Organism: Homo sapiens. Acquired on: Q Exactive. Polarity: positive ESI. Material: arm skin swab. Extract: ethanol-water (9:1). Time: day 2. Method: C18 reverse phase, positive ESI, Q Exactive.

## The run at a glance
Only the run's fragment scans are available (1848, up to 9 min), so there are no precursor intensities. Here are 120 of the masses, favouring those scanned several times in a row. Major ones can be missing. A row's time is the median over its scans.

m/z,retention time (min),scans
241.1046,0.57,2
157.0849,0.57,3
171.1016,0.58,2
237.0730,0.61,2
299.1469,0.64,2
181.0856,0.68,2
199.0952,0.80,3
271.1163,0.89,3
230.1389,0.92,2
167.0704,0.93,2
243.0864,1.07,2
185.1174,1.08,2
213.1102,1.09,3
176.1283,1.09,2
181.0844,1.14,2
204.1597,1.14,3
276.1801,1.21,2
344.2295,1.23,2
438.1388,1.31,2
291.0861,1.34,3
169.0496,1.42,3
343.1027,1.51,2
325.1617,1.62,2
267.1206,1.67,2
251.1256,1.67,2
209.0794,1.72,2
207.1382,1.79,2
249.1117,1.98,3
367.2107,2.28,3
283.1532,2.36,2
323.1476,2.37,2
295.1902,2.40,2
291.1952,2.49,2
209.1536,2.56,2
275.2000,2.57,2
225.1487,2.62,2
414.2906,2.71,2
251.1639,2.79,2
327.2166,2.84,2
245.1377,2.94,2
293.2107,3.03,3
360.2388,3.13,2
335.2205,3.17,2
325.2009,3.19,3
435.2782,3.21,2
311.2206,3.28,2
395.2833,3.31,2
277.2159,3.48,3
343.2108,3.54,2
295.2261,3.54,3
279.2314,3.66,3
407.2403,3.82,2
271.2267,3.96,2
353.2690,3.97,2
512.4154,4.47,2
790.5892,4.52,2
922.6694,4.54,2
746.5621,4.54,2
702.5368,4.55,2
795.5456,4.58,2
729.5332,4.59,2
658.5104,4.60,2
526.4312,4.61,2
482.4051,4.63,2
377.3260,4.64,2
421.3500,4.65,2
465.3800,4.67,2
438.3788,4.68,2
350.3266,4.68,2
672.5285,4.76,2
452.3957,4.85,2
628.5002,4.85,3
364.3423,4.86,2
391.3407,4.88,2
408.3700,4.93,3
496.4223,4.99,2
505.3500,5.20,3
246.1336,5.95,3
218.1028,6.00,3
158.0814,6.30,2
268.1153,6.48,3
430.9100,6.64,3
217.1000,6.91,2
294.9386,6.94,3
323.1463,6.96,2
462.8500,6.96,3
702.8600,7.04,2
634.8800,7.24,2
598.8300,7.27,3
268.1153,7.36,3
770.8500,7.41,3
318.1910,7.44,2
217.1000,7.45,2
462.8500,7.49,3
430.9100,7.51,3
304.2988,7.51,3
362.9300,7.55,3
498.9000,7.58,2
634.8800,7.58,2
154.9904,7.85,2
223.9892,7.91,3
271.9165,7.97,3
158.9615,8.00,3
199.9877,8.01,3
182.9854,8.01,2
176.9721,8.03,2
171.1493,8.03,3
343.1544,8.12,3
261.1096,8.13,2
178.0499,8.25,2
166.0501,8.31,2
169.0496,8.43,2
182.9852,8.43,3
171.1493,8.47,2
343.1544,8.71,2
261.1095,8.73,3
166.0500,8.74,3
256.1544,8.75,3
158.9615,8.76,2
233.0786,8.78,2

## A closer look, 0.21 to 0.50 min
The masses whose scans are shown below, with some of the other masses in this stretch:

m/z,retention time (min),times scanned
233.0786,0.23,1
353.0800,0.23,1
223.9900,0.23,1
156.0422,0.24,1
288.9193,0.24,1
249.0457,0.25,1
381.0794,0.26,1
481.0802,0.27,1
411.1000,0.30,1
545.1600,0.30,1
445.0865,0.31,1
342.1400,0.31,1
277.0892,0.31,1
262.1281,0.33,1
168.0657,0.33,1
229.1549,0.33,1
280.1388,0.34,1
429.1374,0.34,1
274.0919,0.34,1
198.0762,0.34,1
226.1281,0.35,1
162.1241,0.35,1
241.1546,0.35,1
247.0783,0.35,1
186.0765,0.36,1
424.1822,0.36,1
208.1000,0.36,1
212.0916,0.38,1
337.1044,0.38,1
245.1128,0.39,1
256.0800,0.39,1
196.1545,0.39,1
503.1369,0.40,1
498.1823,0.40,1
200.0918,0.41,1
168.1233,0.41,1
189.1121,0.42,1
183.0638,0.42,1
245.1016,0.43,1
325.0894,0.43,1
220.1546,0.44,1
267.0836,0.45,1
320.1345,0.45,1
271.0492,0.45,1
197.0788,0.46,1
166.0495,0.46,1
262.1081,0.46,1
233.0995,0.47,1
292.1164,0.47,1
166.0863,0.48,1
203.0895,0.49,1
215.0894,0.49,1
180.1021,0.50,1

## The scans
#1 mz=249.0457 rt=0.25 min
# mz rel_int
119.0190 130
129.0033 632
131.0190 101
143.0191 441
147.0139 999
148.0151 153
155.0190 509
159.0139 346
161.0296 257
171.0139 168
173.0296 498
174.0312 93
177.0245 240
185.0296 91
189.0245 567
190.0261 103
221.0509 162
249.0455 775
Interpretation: Neutral losses: CO to 221.0509, C2H4O2 to 189.0245.

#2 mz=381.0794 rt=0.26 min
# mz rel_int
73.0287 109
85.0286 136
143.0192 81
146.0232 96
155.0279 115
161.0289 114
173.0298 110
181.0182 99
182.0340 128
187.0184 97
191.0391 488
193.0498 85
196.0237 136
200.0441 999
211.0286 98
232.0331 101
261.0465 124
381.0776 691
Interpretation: Ion formula probably C15H18NaO10+. A better scan would help confirm this. Confidence 0.77.
Peak assignments:
- 381.0776: C15H18NaO10+ precursor
- 232.0331: C10H9NaO5+•
- 200.0441: C10H9NaO3+•
- 193.0498: C10H9O4+
- 182.0340: C10H7NaO2+•
- 85.0286: C4H5O2+
- 73.0287: C3H5O2+

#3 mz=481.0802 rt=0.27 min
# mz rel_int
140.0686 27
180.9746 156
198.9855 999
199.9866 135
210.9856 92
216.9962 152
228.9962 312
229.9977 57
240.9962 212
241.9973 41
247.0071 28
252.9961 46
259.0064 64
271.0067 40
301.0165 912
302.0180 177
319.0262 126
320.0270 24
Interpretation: Neutral losses: C6H10O5 to 319.0262, C6H12O6 to 301.0165.

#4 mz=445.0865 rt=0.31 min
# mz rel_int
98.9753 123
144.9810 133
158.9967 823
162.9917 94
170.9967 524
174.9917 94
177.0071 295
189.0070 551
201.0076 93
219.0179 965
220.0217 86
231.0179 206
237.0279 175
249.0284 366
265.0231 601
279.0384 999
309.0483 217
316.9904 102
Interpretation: Neutral losses: C6H12O6 to 265.0231.

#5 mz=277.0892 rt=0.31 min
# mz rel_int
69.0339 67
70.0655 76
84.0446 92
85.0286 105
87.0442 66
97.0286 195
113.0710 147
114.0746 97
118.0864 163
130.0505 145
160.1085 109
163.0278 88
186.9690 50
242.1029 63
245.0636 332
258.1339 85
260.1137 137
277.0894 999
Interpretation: Neutral losses: CH4O to 245.0636. Low-mass fragments fit 118.0864 C5H12NO2+, 113.0710 C5H9N2O+, 87.0442 C4H7O2+, 85.0286 C4H5O2+, 84.0446 C4H6NO+, 70.0655 C4H8N+, 69.0339 C4H5O+.

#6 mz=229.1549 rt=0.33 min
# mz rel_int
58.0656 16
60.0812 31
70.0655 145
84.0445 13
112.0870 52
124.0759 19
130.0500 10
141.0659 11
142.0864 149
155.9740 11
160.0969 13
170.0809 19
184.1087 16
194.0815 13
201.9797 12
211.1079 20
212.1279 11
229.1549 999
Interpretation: [M]+ of C11H21N2O3, probably Tmap, CC(C(=O)N1CCCC1C(=O)[O-])[N+](C)(C)C. Confidence 0.75.
Peak assignments:
- 229.1549: C11H21N2O3+ precursor
- 212.1279: C11H18NO3+
- 170.0809: C8H12NO3+
- 160.0969: C7H14NO3+
- 142.0864: C7H12NO2+
- 141.0659: C6H9N2O2+
- 130.0500: C5H8NO3+
- 124.0759: C7H10NO+
- 84.0445: C4H6NO+
- 70.0655: C4H8N+ pyrrolinium (proline/pyrrolidine immonium)
- 60.0812: C3H10N+ protonated trimethylamine
- 58.0656: C3H8N+
Candidates for C11H20N2O3 [M]+, with the chance of each:
- Tmap, CC(C(=O)N1CCCC1C(=O)[O-])[N+](C)(C)C (0.75)
- none of these (0.25)

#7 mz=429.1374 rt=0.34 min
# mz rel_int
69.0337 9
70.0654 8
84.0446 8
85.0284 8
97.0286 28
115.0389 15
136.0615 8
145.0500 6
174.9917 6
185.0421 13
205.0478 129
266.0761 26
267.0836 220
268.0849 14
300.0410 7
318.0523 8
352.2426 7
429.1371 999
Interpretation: [M+Na]+ of C17H26O11; a weak lead is COc1cc(C(O)C(O)CO)cc(OC)c1OC1OC(CO)C(O)C(O)C1O or something close to it. Confidence 0.68. Likely class: Organooxygen compounds.
Peak assignments:
- 429.1371: C17H26NaO11+ precursor
- 267.0836: C11H16NaO6+
- 266.0761: C11H15NaO6+•
- 205.0478: C9H10NaO4+
- 185.0421: C6H10NaO5+
- 115.0389: C5H7O3+
- 97.0286: C5H5O2+
- 69.0337: C4H5O+

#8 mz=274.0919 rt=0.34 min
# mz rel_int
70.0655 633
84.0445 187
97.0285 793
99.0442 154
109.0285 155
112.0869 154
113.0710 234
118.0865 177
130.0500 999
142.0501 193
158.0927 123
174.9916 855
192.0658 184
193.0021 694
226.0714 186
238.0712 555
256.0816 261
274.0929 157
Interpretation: C11H16NO7+; most likely C11H19NO9 as [M+H-2H2O]+. No structure assigned. A better scan would help confirm this. Confidence 0.79.
Peak assignments:
- 274.0929: C11H16NO7+ precursor
- 256.0816: C11H14NO6+
- 238.0712: C11H12NO5+
- 226.0714: C10H12NO5+
- 192.0658: C10H10NO3+
- 142.0501: C6H8NO3+
- 130.0500: C5H8NO3+
- 118.0865: C5H12NO2+
- 109.0285: C6H5O2+
- 99.0442: C5H7O2+
- 97.0285: C5H5O2+
- 84.0445: C4H6NO+
- 70.0655: C4H8N+

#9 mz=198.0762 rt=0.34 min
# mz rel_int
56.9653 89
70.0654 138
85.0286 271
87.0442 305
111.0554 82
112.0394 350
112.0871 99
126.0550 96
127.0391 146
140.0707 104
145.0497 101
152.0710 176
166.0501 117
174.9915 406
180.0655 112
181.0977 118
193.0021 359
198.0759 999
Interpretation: Probably not a sample metabolite as such: calcium adduct ion, CaC3H16N3O4+. Confidence 0.56.

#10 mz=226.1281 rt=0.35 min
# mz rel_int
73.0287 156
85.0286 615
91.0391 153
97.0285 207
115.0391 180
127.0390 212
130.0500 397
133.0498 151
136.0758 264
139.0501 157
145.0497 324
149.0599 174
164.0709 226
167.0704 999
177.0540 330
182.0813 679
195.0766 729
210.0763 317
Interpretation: The ion is C8H20NO6+.

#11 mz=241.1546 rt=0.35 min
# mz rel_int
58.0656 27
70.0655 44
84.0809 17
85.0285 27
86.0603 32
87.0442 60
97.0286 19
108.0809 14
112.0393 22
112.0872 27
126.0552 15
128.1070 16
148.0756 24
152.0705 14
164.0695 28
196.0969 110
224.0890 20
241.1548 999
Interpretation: C12H21N2O3+; most likely C12H17NO3 as [M+NH4]+. No structure assigned. Confidence 0.78.
Peak assignments:
- 241.1548: C12H21N2O3+ precursor
- 196.0969: C10H14NO3+
- 152.0705: C8H10NO2+
- 148.0756: C9H10NO+
- 128.1070: C7H14NO+
- 126.0552: C6H8NO2+
- 112.0393: C5H6NO2+
- 108.0809: C7H10N+
- 97.0286: C5H5O2+
- 87.0442: C4H7O2+
- 86.0603: C4H8NO+
- 85.0285: C4H5O2+
- 84.0809: C5H10N+
- 70.0655: C4H8N+
- 58.0656: C3H8N+

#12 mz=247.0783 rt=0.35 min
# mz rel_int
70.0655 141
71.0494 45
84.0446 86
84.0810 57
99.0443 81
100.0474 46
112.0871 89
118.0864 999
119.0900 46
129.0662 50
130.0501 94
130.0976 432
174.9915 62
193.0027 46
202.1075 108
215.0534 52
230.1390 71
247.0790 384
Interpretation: No annotation.

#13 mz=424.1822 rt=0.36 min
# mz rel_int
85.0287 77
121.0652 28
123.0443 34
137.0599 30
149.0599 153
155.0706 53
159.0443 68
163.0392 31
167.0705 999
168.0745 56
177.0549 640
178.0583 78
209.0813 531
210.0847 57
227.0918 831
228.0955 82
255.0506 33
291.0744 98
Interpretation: Elutes with scan 7, and the two masses fit one molecule, C17H26O11, as [M+Na]+ there and [M+NH4]+ here. That would make the ion C17H30NO11+.
Peak assignments:
- 227.0918: C11H15O5+
- 209.0813: C11H13O4+
- 177.0549: C10H9O3+
- 167.0705: C9H11O3+
- 159.0443: C10H7O2+
- 155.0706: C8H11O3+
- 149.0599: C9H9O2+
- 85.0287: C4H5O2+
Candidates for C17H26O11 [M+NH4]+, with the chance of each:
- COc1cc(C(O)C(O)CO)cc(OC)c1OC1OC(CO)C(O)C(O)C1O (0.15)
- COc1cc(C(O)C(CO)OC2OC(CO)C(O)C(O)C2O)cc(OC)c1O (0.13)
- COc1cc(C(OC2OC(CO)C(O)C(O)C2O)C(O)CO)cc(OC)c1O (0.12)
- COc1cc(C(O)C(O)COC2OC(CO)C(O)C(O)C2O)cc(OC)c1O (0.03)
- none of these (0.57)

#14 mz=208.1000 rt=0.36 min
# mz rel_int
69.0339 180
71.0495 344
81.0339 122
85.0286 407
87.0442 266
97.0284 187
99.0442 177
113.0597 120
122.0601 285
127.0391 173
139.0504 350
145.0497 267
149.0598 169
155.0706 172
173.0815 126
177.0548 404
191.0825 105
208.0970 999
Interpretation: Low-mass fragments fit 87.0442 C4H7O2+, 71.0495 C4H7O+.

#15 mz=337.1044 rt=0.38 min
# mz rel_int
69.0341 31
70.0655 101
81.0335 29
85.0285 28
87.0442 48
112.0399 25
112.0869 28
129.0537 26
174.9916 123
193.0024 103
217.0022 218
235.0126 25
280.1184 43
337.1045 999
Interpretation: Low-mass fragments fit 112.0399 C5H6NO2+, 87.0442 C4H7O2+, 85.0285 C4H5O2+, 70.0655 C4H8N+, 69.0341 C4H5O+.

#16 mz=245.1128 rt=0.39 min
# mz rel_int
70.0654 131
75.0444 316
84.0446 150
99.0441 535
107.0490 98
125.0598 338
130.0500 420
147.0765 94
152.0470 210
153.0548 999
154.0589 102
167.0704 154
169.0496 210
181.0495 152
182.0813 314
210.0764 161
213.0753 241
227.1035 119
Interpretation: C10H17N2O5+; most likely C10H16N2O5 as [M+H]+. No structure assigned. Confidence 0.73. Likely class: Carboxylic acids and derivatives.
Peak assignments:
- 227.1035: C10H15N2O4+
- 210.0764: C10H12NO4+
- 182.0813: C9H12NO3+
- 181.0495: C9H9O4+
- 169.0496: C8H9O4+
- 167.0704: C9H11O3+
- 153.0548: C8H9O3+
- 152.0470: C8H8O3+•
- 147.0765: C5H11N2O3+
- 130.0500: C5H8NO3+
- 125.0598: C7H9O2+
- 107.0490: C7H7O+
- 99.0441: C5H7O2+
- 84.0446: C4H6NO+
- 75.0444: C3H7O2+
- 70.0654: C4H8N+

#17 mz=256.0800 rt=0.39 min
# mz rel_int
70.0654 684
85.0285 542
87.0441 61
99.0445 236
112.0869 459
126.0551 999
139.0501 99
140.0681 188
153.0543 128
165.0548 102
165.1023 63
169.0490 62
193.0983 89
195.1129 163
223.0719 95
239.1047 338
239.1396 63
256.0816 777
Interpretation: [M+H]+ of C11H13NO6; a weak lead is Diroximel, COC(=O)C=CC(=O)OCCN1C(=O)CCC1=O or something close to it. Confidence 0.55.
Peak assignments:
- 256.0816: C11H14NO6+ precursor
- 169.0490: C8H9O4+
- 165.0548: C9H9O3+
- 153.0543: C8H9O3+
- 126.0551: C6H8NO2+
- 99.0445: C5H7O2+
- 87.0441: C4H7O2+
- 85.0285: C4H5O2+
- 70.0654: C4H8N+
Candidates for C11H13NO6 [M+H]+, with the chance of each:
- Diroximel, COC(=O)C=CC(=O)OCCN1C(=O)CCC1=O (0.16)
- none of these (0.84)

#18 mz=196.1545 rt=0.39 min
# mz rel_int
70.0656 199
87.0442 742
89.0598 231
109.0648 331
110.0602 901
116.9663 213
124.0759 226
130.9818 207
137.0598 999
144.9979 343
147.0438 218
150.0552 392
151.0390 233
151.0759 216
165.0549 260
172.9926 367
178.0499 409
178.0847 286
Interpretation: The ion is C8H22NO4+. A better scan would help confirm this. Some main peaks are unassigned, so the spectrum may be mixed.

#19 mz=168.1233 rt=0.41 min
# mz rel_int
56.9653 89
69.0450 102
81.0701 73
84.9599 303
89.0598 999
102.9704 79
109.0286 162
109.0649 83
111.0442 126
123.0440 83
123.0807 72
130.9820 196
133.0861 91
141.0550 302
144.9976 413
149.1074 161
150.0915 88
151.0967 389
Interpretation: [M+NH4]+ of C6H14O4; best candidate, uncertain: Triethylene glycol, OCCOCCOCCO.

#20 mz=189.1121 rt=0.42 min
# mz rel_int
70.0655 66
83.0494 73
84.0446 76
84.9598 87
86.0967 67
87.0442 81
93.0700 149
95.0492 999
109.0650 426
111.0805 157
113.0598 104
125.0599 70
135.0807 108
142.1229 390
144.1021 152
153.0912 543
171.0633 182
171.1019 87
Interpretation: C9H17O4+; most likely C9H16O4 as [M+H]+. No structure assigned. Confidence 0.81.
Peak assignments:
- 171.1019: C9H15O3+
- 153.0912: C9H13O2+
- 135.0807: C9H11O+
- 125.0599: C7H9O2+
- 113.0598: C6H9O2+
- 111.0805: C7H11O+
- 109.0650: C7H9O+
- 95.0492: C6H7O+
- 93.0700: C7H9+
- 87.0442: C4H7O2+
- 83.0494: C5H7O+

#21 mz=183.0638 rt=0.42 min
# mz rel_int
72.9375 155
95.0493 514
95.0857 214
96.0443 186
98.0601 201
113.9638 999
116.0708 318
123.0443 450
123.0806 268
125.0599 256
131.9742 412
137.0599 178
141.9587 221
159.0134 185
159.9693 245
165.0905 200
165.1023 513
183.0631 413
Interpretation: Ion formula probably C7H12NaO4+. This ion alone may not settle the call. Some main peaks are unassigned, so the spectrum may be mixed.

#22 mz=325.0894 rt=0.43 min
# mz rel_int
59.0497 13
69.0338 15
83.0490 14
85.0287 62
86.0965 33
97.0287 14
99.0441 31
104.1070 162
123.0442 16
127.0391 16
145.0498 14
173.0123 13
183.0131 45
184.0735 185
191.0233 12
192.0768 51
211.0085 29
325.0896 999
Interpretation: Low-mass fragments fit 104.1070 C5H14NO+, 97.0287 C5H5O2+, 86.0965 C5H12N+, 85.0287 C4H5O2+, 69.0338 C4H5O+, 59.0497 C3H7O+.

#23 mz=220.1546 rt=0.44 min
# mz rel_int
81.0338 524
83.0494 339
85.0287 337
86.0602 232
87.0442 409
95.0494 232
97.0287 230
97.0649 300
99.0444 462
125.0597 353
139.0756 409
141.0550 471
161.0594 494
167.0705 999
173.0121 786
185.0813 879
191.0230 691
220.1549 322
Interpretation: Ion formula probably C10H22NO4+. A better scan would help confirm this. Confidence 0.87.
Peak assignments:
- 220.1549: C10H22NO4+ precursor
- 139.0756: C8H11O2+
- 125.0597: C7H9O2+
- 99.0444: C5H7O2+
- 97.0649: C6H9O+
- 97.0287: C5H5O2+
- 95.0494: C6H7O+
- 87.0442: C4H7O2+
- 85.0287: C4H5O2+
- 83.0494: C5H7O+
- 81.0338: C5H5O+

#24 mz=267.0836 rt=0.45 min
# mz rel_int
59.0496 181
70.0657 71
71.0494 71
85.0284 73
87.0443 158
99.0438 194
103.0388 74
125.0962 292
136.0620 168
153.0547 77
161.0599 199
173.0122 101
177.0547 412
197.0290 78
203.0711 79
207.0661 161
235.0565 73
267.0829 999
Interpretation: Neutral losses: CH4O to 235.0565. Low-mass fragments fit 103.0388 C4H7O3+, 87.0443 C4H7O2+, 85.0284 C4H5O2+, 71.0494 C4H7O+, 59.0496 C3H7O+.

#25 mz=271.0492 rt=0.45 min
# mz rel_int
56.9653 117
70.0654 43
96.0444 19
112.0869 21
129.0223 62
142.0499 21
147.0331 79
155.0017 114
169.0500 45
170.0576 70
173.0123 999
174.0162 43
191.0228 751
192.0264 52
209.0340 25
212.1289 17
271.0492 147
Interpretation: Reads as metal adduct ion. Confidence 0.67.

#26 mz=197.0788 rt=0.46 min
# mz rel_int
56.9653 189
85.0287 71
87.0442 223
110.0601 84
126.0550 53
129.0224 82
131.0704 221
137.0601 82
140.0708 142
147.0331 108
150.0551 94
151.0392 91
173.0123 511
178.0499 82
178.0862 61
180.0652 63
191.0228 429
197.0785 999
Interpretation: Ion formula probably C8H14NaO4+. A better scan would help confirm this.

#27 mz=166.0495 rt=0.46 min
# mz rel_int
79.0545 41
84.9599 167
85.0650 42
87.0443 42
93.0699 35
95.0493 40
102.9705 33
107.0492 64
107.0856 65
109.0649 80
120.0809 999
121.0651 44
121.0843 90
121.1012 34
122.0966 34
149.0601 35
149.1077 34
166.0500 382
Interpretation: Ion formula probably C8H8NO3+. A better scan would help confirm this. Some main peaks are unassigned, so the spectrum may be mixed.

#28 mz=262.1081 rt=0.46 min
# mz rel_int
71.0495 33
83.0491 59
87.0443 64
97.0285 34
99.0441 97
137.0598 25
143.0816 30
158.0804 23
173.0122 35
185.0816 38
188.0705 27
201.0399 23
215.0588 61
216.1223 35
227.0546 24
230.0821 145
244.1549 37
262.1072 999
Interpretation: Ion formula probably C14H16NO4+. Confidence 0.57.
Peak assignments:
- 262.1072: C14H16NO4+ precursor
- 230.0821: C13H12NO3+
- 215.0588: C12H9NO3+•
- 188.0705: C11H10NO2+
- 185.0816: C9H13O4+
- 158.0804: C7H12NO3+
- 137.0598: C8H9O2+
- 99.0441: C5H7O2+
- 97.0285: C5H5O2+
- 87.0443: C4H7O2+
- 83.0491: C5H7O+
- 71.0495: C4H7O+

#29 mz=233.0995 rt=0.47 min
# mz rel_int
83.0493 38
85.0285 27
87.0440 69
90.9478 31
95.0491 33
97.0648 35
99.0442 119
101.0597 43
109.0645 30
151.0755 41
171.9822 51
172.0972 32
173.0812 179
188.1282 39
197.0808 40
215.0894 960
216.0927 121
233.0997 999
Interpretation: Ion formula probably C8H18NaO6+. Confidence 0.56.
Peak assignments:
- 233.0997: C8H18NaO6+ precursor
- 215.0894: C8H16NaO5+
- 173.0812: C8H13O4+
- 101.0597: C5H9O2+
- 99.0442: C5H7O2+
- 87.0440: C4H7O2+

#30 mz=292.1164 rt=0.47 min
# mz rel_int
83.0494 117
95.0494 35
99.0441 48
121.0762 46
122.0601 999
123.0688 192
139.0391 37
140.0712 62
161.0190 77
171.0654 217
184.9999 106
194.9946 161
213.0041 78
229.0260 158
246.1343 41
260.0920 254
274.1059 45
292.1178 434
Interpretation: Ion formula probably C15H18NO5+. Confidence 0.77.
Peak assignments:
- 292.1178: C15H18NO5+ precursor
- 260.0920: C14H14NO4+
- 171.0654: C8H11O4+
- 140.0712: C7H10NO2+
- 122.0601: C7H8NO+
- 99.0441: C5H7O2+
- 83.0494: C5H7O+

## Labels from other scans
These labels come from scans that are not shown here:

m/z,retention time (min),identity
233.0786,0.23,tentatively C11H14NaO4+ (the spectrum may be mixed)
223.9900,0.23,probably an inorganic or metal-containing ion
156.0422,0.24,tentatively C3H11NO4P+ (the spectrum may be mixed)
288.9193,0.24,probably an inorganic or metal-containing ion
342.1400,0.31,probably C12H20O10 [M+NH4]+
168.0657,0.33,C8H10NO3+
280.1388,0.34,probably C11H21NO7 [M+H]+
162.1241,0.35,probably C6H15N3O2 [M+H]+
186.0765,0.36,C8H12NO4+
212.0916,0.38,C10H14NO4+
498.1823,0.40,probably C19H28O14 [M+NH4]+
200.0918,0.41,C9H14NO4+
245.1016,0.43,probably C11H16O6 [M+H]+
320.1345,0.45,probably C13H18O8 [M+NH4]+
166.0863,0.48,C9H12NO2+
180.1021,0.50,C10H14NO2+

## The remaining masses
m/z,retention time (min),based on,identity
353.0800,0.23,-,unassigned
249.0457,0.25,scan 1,unassigned
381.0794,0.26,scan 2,tentatively C15H18NaO10+
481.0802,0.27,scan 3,unassigned
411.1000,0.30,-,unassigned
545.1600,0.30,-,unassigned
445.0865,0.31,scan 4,unassigned
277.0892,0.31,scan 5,unassigned
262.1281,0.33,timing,probably [M+H-H2O]+ of the molecule that gives 280.1388 (C11H21NO7)
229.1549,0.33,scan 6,"likely Tmap, C11H21N2O3 [M]+"
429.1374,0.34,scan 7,"tentatively COc1cc(C(O)C(O)CO)cc(OC)c1OC1OC(CO)C(O)C(O)C1O or an isomer, C17H26O11 [M+Na]+"
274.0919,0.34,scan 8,probably C11H19NO9 [M+H-2H2O]+
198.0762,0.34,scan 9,probably a calcium adduct ion
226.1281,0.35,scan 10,probably C8H20NO6+
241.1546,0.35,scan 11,probably C12H17NO3 [M+NH4]+
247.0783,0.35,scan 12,unassigned
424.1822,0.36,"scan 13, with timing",probably [M+NH4]+ of the molecule that gives 429.1374 (C17H26O11)
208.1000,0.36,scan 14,unassigned
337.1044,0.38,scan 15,unassigned
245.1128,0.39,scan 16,probably C10H16N2O5 [M+H]+
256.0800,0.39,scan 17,"tentatively Diroximel or an isomer, C11H13NO6 [M+H]+"
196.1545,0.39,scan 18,probably C8H22NO4+ (the spectrum may be mixed)
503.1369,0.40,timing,probably [M+Na]+ of the molecule that gives 498.1823 (C19H28O14)
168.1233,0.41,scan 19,"tentatively Triethylene glycol, C6H14O4 [M+NH4]+, usually a lab contaminant"
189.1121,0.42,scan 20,probably C9H16O4 [M+H]+
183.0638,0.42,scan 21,tentatively C7H12NaO4+ (the spectrum may be mixed)
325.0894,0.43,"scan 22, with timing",probably [M+Na]+ of the molecule that gives 320.1345 (C13H18O8)
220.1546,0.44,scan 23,tentatively C10H22NO4+
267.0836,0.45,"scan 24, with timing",probably [M+Na]+ of the molecule that gives 245.1016 (C11H16O6)
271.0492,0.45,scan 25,probably a metal adduct ion
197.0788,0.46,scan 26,tentatively C8H14NaO4+
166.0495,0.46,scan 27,tentatively C8H8NO3+ (the spectrum may be mixed)
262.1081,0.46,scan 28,tentatively C14H16NO4+
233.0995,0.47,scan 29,tentatively C8H18NaO6+
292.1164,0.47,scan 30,tentatively C15H18NO5+
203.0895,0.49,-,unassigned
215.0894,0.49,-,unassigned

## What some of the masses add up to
- At 0.34 min, 2 masses probably come from one molecule, C11H21NO7: 280.1388 [M+H]+ and 262.1281 [M+H-H2O]+.
- At 0.34 min, 2 masses probably come from one molecule, tentatively COc1cc(C(O)C(O)CO)cc(OC)c1OC1OC(CO)C(O)C(O)C1O or an isomer (C17H26O11): 429.1374 [M+Na]+ and 424.1822 [M+NH4]+.
- At 0.40 min, 2 masses probably come from one molecule, C19H28O14: 498.1823 [M+NH4]+ and 503.1369 [M+Na]+.
- At 0.43 min, 2 masses probably come from one molecule, C11H16O6: 245.1016 [M+H]+ and 267.0836 [M+Na]+.
- At 0.45 min, 2 masses probably come from one molecule, C13H18O8: 320.1345 [M+NH4]+ and 325.0894 [M+Na]+.